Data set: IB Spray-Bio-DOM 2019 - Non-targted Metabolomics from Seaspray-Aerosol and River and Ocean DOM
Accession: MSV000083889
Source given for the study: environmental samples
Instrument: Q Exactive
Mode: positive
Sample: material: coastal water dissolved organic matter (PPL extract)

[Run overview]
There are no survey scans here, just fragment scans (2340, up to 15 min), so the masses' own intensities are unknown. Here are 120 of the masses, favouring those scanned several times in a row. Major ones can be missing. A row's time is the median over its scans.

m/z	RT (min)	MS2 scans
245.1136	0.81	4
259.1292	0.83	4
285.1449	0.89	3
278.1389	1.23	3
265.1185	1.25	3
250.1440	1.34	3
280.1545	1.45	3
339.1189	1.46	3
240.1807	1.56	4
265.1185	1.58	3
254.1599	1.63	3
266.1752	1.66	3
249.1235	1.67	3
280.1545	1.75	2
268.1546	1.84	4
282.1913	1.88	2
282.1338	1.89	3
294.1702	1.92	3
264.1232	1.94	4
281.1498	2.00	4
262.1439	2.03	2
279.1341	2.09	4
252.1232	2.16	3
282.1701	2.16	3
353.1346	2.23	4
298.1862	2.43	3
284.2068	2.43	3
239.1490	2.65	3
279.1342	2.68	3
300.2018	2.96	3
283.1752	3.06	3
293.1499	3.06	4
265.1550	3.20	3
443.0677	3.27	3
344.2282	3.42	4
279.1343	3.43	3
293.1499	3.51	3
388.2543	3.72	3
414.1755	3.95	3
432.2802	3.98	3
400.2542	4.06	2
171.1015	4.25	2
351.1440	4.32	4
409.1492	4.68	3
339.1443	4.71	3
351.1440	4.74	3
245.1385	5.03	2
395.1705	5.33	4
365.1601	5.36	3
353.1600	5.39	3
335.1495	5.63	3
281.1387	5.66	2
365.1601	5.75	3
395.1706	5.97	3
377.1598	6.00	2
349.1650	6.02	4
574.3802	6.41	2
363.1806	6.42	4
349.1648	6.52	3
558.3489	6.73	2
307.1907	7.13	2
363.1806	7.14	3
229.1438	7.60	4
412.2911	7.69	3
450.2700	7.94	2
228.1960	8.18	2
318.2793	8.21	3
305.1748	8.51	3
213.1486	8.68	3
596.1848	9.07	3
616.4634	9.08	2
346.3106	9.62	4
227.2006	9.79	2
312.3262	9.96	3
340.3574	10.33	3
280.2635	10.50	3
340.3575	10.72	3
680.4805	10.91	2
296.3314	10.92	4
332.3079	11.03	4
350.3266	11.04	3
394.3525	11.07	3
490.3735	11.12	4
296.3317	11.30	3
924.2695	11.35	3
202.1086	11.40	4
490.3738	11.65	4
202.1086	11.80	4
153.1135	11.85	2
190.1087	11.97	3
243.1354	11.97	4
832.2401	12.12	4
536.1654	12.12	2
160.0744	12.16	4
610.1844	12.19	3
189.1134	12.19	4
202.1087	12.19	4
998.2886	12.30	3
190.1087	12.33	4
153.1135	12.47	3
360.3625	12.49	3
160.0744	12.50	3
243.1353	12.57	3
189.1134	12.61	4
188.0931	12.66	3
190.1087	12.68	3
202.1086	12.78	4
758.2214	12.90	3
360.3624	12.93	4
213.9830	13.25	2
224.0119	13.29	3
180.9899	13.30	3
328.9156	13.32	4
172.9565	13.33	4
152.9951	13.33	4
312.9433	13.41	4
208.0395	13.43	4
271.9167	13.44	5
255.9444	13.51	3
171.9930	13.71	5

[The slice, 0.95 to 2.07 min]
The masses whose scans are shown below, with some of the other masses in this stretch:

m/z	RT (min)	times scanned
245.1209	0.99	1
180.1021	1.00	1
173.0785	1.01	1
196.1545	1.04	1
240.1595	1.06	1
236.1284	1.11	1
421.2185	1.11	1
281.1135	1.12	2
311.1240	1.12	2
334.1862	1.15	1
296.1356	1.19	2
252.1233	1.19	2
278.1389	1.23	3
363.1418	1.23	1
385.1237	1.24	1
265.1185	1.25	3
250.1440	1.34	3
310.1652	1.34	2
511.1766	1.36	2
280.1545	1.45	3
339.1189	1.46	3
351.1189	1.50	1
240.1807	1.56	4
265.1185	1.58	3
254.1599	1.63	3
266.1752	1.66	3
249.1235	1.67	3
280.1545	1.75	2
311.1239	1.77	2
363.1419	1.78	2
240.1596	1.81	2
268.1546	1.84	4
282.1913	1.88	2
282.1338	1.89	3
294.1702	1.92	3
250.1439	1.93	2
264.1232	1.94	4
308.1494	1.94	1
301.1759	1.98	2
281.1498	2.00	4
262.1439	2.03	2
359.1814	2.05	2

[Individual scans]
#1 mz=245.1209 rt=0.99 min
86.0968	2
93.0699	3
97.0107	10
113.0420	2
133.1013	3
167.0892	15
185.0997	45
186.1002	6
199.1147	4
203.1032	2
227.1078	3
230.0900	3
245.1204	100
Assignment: Precursor loses C2H4O2 to 185.0997. Candidate ion formulas, none certain: C12H21O3S+ 0.84. Under C12H21O3S+: assigned product ions: 199.1147 C11H19OS+, 185.0997 C10H17OS+, 167.0892 C10H15S+, 133.1013 C10H13+, 113.0420 C6H9S+, 97.0107 C5H5S+, 93.0699 C7H9+.

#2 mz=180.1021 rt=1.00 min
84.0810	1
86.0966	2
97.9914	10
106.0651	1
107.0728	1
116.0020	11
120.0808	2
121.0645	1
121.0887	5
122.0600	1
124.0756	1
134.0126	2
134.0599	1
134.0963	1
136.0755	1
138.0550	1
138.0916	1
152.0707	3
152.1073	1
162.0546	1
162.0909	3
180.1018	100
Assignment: Ion formula probably C10H14NO2+.

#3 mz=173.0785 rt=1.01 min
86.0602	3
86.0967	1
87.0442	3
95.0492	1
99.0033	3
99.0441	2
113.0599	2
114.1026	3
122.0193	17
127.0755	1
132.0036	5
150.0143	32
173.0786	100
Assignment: Ion formula probably C6H14NaO4+.

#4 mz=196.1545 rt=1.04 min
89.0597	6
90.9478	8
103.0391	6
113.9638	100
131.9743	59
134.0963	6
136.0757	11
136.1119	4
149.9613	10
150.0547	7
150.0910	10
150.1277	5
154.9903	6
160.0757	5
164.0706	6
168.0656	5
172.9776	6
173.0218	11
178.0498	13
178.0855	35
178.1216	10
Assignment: Ion formula probably C8H22NO4+. This ion alone may not settle the call.

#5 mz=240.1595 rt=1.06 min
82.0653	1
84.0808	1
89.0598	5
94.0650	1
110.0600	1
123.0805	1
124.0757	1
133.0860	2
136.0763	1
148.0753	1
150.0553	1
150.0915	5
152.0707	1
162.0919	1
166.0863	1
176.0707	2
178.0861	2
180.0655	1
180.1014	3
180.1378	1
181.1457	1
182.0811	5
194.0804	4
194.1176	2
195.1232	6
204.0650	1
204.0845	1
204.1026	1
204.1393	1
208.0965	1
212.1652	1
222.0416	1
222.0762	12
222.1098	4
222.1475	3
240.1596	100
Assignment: Ion formula probably C13H22NO3+.

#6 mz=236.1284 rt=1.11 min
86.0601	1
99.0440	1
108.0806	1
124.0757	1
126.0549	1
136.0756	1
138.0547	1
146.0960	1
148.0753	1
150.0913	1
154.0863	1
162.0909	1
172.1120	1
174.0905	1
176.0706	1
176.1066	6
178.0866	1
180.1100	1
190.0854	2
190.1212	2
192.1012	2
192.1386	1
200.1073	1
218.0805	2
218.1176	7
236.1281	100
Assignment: Likely formula C13H17NO3 ([M+H]+, ion C13H18NO3+). Estimated probability 0.71.
Chance of each structure for C13H17NO3 [M+H]+:
- 16% Virosine B, O=C1C=C2CC3C(O)CC2(O1)C1CCCCN31
- 4% O=C1C=C2CC(O)C3CC2(O1)C1CCCCN31
- 3% O=C1C=C2C(O)CC3CC2(O1)C1CCCCN31
- 77% not listed
Peaks:
- m/z 86.0601 C4H8NO+ loss of C9H10O2
- m/z 99.0440 C5H7O2+ loss of C8H11NO
- m/z 108.0806 C7H10N+ loss of C6H8O3
- m/z 124.0757 C7H10NO+ loss of C6H8O2
- m/z 126.0549 C6H8NO2+ loss of C7H10O
- m/z 136.0756 C8H10NO+ loss of C5H8O2
- m/z 138.0547 C7H8NO2+ loss of C6H10O
- m/z 146.0960 C10H12N+ loss of C3H6O3
- m/z 148.0753 C9H10NO+ loss of C4H8O2
- m/z 150.0913 C9H12NO+ loss of C4H6O2
- m/z 154.0863 C8H12NO2+ loss of C5H6O
- m/z 162.0909 C10H12NO+ loss of C3H6O2
- m/z 172.1120 C12H14N+ loss of CH2O2 + H2O
- m/z 176.0706 C10H10NO2+ loss of C3H8O
- m/z 176.1066 C11H14NO+ loss of C2H4O2
- m/z 178.0866 C10H12NO2+ loss of C3H6O
- m/z 190.0854 C11H12NO2+ loss of C2H6O
- m/z 192.1012 C11H14NO2+ loss of C2H4O
- m/z 192.1386 C12H18NO+ loss of CO2
- m/z 200.1073 C13H14NO+ loss of 2 H2O
- m/z 218.1176 C13H16NO2+ loss of H2O
- m/z 236.1281 C13H18NO3+ (precursor)

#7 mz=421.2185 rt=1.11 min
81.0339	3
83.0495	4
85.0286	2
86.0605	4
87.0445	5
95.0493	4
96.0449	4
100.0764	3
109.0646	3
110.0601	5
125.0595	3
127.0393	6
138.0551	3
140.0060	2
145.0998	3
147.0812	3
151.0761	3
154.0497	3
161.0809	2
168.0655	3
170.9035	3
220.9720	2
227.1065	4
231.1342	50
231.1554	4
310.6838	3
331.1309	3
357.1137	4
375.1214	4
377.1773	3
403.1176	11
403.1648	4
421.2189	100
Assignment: By mass alone: 168.0655 C8H10NO3+, 154.0497 C7H8NO3+, 138.0551 C7H8NO2+, 127.0393 C6H7O3+, 125.0595 C7H9O2+, 110.0601 C6H8NO+, 109.0646 C7H9O+, 96.0449 C5H6NO+, 95.0493 C6H7O+, 87.0445 C4H7O2+, 86.0605 C4H8NO+, 83.0495 C5H7O+, 81.0339 C5H5O+. Candidate ion formulas, none certain: C18H33N2O9+ 0.15.

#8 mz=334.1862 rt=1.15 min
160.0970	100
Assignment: Ion formula probably C15H28NO7+. This ion alone may not settle the call. Estimated probability 0.60.
Peaks:
- m/z 160.0970 C7H14NO3+ loss of C8H14O4

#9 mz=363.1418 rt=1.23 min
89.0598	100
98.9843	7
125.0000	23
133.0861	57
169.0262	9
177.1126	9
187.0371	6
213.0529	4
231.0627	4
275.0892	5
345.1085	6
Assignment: Tentatively hexaethylene glycol monophosphate, O=P(O)(O)OCCOCCOCCOCCOCCOCCO (C12H27O10P, [M+H]+). Estimated probability 0.63.
Chance of each structure for C12H27O10P [M+H]+:
- 63% hexaethylene glycol monophosphate, O=P(O)(O)OCCOCCOCCOCCOCCOCCO
- 11% bis[2-[2-(2-hydroxyethoxy)ethoxy]ethyl] hydrogen phosphate, O=P(O)(OCCOCCOCCO)OCCOCCOCCO
- 26% not listed
Peaks:
- m/z 89.0598 C4H9O2+
- m/z 98.9843 H4O4P+
- m/z 125.0000 C2H6O4P+
- m/z 133.0861 C6H13O3+
- m/z 169.0262 C4H10O5P+ loss of C8H18O5
- m/z 177.1126 C8H17O4+ loss of C4H11O6P
- m/z 187.0371 C4H12O6P+ loss of C8H16O4
- m/z 213.0529 C6H14O6P+ loss of C6H14O4
- m/z 231.0627 C6H16O7P+ loss of C6H12O3
- m/z 275.0892 C8H20O8P+ loss of C4H8O2

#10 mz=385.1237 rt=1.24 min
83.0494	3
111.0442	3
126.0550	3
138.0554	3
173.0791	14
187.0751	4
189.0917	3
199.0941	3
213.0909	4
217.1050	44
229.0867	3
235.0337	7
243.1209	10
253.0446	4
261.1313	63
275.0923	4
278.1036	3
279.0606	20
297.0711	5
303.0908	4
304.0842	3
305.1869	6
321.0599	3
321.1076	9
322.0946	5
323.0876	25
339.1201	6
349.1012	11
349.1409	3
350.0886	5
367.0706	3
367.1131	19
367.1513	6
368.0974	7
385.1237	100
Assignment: Elutes with scan 9, and the two masses fit one molecule, C12H27O10P, as [M+H]+ there and [M+Na]+ here. Tentatively hexaethylene glycol monophosphate, O=P(O)(O)OCCOCCOCCOCCOCCOCCO or a related isomer (C12H27O10P, [M+Na]+). Estimated probability 0.51.
Chance of each structure for C12H27O10P [M+Na]+:
- 34% hexaethylene glycol monophosphate, O=P(O)(O)OCCOCCOCCOCCOCCOCCO
- 19% bis[2-[2-(2-hydroxyethoxy)ethoxy]ethyl] hydrogen phosphate, O=P(O)(OCCOCCOCCO)OCCOCCOCCO
- 7% tris[2-(2-hydroxyethoxy)ethyl] phosphate, O=P(OCCOCCO)(OCCOCCO)OCCOCCO
- 40% not listed
Peaks:
- m/z 83.0494 C5H7O+
- m/z 111.0442 C6H7O2+
- m/z 173.0791 C6H14NaO4+
- m/z 187.0751 C12H11O2+
- m/z 189.0917 C12H13O2+
- m/z 199.0941 C8H16NaO4+ loss of C4H11O6P
- m/z 217.1050 C8H18NaO5+ loss of C4H9O5P
- m/z 235.0337 C6H13NaO6P+ loss of C6H14O4
- m/z 243.1209 C10H20NaO5+ loss of C2H7O5P
- m/z 253.0446 C6H15NaO7P+ loss of C6H12O3
- m/z 261.1313 C10H22NaO6+ loss of C2H5O4P
- m/z 279.0606 C8H17NaO7P+ loss of C4H10O3
- m/z 297.0711 C8H19NaO8P+ loss of C4H8O2
- m/z 321.1076 C11H23NaO7P+ loss of CH2O2 + H2O
- m/z 323.0876 C10H21NaO8P+ loss of C2H6O2
- m/z 367.1131 C12H25NaO9P+ loss of H2O
- m/z 385.1237 C12H27NaO10P+ (precursor)

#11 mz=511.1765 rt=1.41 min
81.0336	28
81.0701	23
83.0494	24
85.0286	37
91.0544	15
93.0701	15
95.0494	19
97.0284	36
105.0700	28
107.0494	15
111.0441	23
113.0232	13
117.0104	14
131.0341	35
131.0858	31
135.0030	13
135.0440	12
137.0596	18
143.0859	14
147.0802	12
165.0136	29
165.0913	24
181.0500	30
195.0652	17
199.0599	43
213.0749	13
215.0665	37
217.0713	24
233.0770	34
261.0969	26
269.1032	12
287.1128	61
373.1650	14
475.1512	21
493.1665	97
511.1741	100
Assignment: Precursor loses H2O to 493.1665. By mass alone: 165.0913 C10H13O2+, 147.0802 C10H11O+, 143.0859 C11H11+, 131.0858 C10H11+, 131.0341 C5H7O4+, 113.0232 C5H5O3+, 111.0441 C6H7O2+, 107.0494 C7H7O+, 105.0700 C8H9+, 97.0284 C5H5O2+, 95.0494 C6H7O+, 93.0701 C7H9+, 91.0544 C7H7+, 85.0286 C4H5O2+, 83.0494 C5H7O+, 81.0701 C6H9+, 81.0336 C5H5O+. Often a marker: 91.0544 (benzyl or tropylium); isomers are possible.

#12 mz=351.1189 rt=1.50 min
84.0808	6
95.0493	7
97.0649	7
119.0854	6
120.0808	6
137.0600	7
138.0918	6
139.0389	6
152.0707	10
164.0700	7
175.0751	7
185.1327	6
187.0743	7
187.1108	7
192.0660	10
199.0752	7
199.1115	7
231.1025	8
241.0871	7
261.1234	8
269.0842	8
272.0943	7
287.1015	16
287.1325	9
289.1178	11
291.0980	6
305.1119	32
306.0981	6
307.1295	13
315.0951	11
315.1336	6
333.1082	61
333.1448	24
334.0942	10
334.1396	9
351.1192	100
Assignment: Ion formula probably C16H19N2O7+. Estimated probability 0.79.
Peaks:
- m/z 84.0808 C5H10N+
- m/z 95.0493 C6H7O+
- m/z 97.0649 C6H9O+
- m/z 119.0854 C9H11+
- m/z 120.0808 C8H10N+
- m/z 137.0600 C8H9O2+
- m/z 138.0918 C8H12NO+
- m/z 139.0389 C7H7O3+
- m/z 152.0707 C8H10NO2+ loss of C8H9NO5
- m/z 164.0700 C9H10NO2+ loss of C7H9NO5
- m/z 175.0751 C11H11O2+ loss of C5H8N2O5
- m/z 185.1327 C14H17+ loss of C2H2N2O7
- m/z 192.0660 C10H10NO3+ loss of C6H9NO4
- m/z 199.0752 C13H11O2+ loss of C3H8N2O5
- m/z 199.1115 C14H15O+ loss of C2H4N2O6
- m/z 231.1025 C14H15O3+ loss of C2H4N2O4
- m/z 261.1234 C14H17N2O3+ loss of C2H2O4
- m/z 289.1178 C15H17N2O4+ loss of CH2O3
- m/z 291.0980 C14H15N2O5+ loss of C2H4O2
- m/z 306.0981 C15H16NO6+ loss of CH3NO
- m/z 307.1295 C15H19N2O5+ loss of CO2
- m/z 333.1082 C16H17N2O6+ loss of H2O
- m/z 351.1192 C16H19N2O7+ (precursor)

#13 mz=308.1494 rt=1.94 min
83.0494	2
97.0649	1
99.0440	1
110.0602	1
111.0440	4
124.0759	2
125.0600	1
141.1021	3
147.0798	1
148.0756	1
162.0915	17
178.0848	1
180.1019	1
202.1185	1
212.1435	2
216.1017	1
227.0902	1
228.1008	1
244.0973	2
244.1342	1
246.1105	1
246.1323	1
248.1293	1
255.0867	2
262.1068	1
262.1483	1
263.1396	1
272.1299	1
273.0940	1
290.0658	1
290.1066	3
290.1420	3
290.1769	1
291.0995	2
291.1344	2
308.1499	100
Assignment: Probably not a sample metabolite as such: calcium adduct ion, CaC13H27NO3Na+. Estimated probability 0.53.

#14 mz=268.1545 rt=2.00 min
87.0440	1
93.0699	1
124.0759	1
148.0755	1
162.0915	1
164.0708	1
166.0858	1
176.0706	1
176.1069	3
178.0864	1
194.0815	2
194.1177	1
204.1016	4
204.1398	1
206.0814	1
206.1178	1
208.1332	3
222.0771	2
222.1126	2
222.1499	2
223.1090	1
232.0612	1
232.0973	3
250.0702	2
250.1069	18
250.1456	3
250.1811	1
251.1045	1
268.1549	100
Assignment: Ion formula C14H22NO4+; adduct and structure open.

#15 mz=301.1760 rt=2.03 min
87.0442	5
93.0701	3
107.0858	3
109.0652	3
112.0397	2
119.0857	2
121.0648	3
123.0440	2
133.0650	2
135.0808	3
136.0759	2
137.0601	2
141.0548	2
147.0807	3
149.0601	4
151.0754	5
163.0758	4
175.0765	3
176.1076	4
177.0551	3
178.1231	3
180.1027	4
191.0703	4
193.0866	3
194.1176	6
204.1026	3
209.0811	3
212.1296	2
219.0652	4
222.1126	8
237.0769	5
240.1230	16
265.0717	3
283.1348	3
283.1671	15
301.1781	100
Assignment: By mass alone: 151.0754 C9H11O2+, 141.0548 C7H9O3+, 137.0601 C8H9O2+, 136.0759 C8H10NO+, 135.0808 C9H11O+, 123.0440 C7H7O2+, 121.0648 C8H9O+, 119.0857 C9H11+, 112.0397 C5H6NO2+, 109.0652 C7H9O+, 107.0858 C8H11+, 93.0701 C7H9+, 87.0442 C4H7O2+.

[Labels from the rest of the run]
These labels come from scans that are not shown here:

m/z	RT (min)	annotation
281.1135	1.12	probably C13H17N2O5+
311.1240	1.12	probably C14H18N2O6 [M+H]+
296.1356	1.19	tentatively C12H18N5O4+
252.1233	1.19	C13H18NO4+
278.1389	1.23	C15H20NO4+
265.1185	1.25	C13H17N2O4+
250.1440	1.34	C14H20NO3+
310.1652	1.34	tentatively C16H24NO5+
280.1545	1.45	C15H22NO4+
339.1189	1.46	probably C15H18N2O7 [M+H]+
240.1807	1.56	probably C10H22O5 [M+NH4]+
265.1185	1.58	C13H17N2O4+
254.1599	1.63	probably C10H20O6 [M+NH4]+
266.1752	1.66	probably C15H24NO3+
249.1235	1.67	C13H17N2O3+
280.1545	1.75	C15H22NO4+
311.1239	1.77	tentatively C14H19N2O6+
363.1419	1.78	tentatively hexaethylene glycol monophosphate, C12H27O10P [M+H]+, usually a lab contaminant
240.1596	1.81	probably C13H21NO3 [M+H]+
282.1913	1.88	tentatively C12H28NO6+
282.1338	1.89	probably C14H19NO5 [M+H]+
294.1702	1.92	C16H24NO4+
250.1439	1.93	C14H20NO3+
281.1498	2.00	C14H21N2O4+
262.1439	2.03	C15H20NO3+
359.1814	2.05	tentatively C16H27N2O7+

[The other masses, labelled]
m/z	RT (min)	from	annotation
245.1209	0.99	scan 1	unknown
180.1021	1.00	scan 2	tentatively C10H14NO2+
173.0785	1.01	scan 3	tentatively C6H14NaO4+
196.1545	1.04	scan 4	tentatively C8H22NO4+
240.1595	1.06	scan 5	tentatively C13H22NO3+
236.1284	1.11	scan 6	probably C13H17NO3 [M+H]+
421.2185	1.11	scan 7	unknown
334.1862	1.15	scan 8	tentatively C15H28NO7+
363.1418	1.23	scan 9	tentatively hexaethylene glycol monophosphate, C12H27O10P [M+H]+, usually a lab contaminant
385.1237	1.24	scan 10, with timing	probably [M+Na]+ of the molecule that gives 363.1418 (tentatively hexaethylene glycol monophosphate), usually a lab contaminant
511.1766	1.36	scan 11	unknown
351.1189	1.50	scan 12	tentatively C16H19N2O7+
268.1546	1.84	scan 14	probably C14H22NO4+
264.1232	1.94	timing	probably [M+H-H2O]+ of the molecule that gives 282.1338 (C14H19NO5)
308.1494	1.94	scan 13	probably a calcium adduct ion
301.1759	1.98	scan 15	unknown

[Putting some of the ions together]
- At 1.23 min, 2 masses probably come from one molecule, tentatively hexaethylene glycol monophosphate (C12H27O10P), usually a lab contaminant: 363.1418 [M+H]+ and 385.1237 [M+Na]+.
- At 1.89 min, 2 masses probably come from one molecule, C14H19NO5: 282.1338 [M+H]+ and 264.1232 [M+H-H2O]+.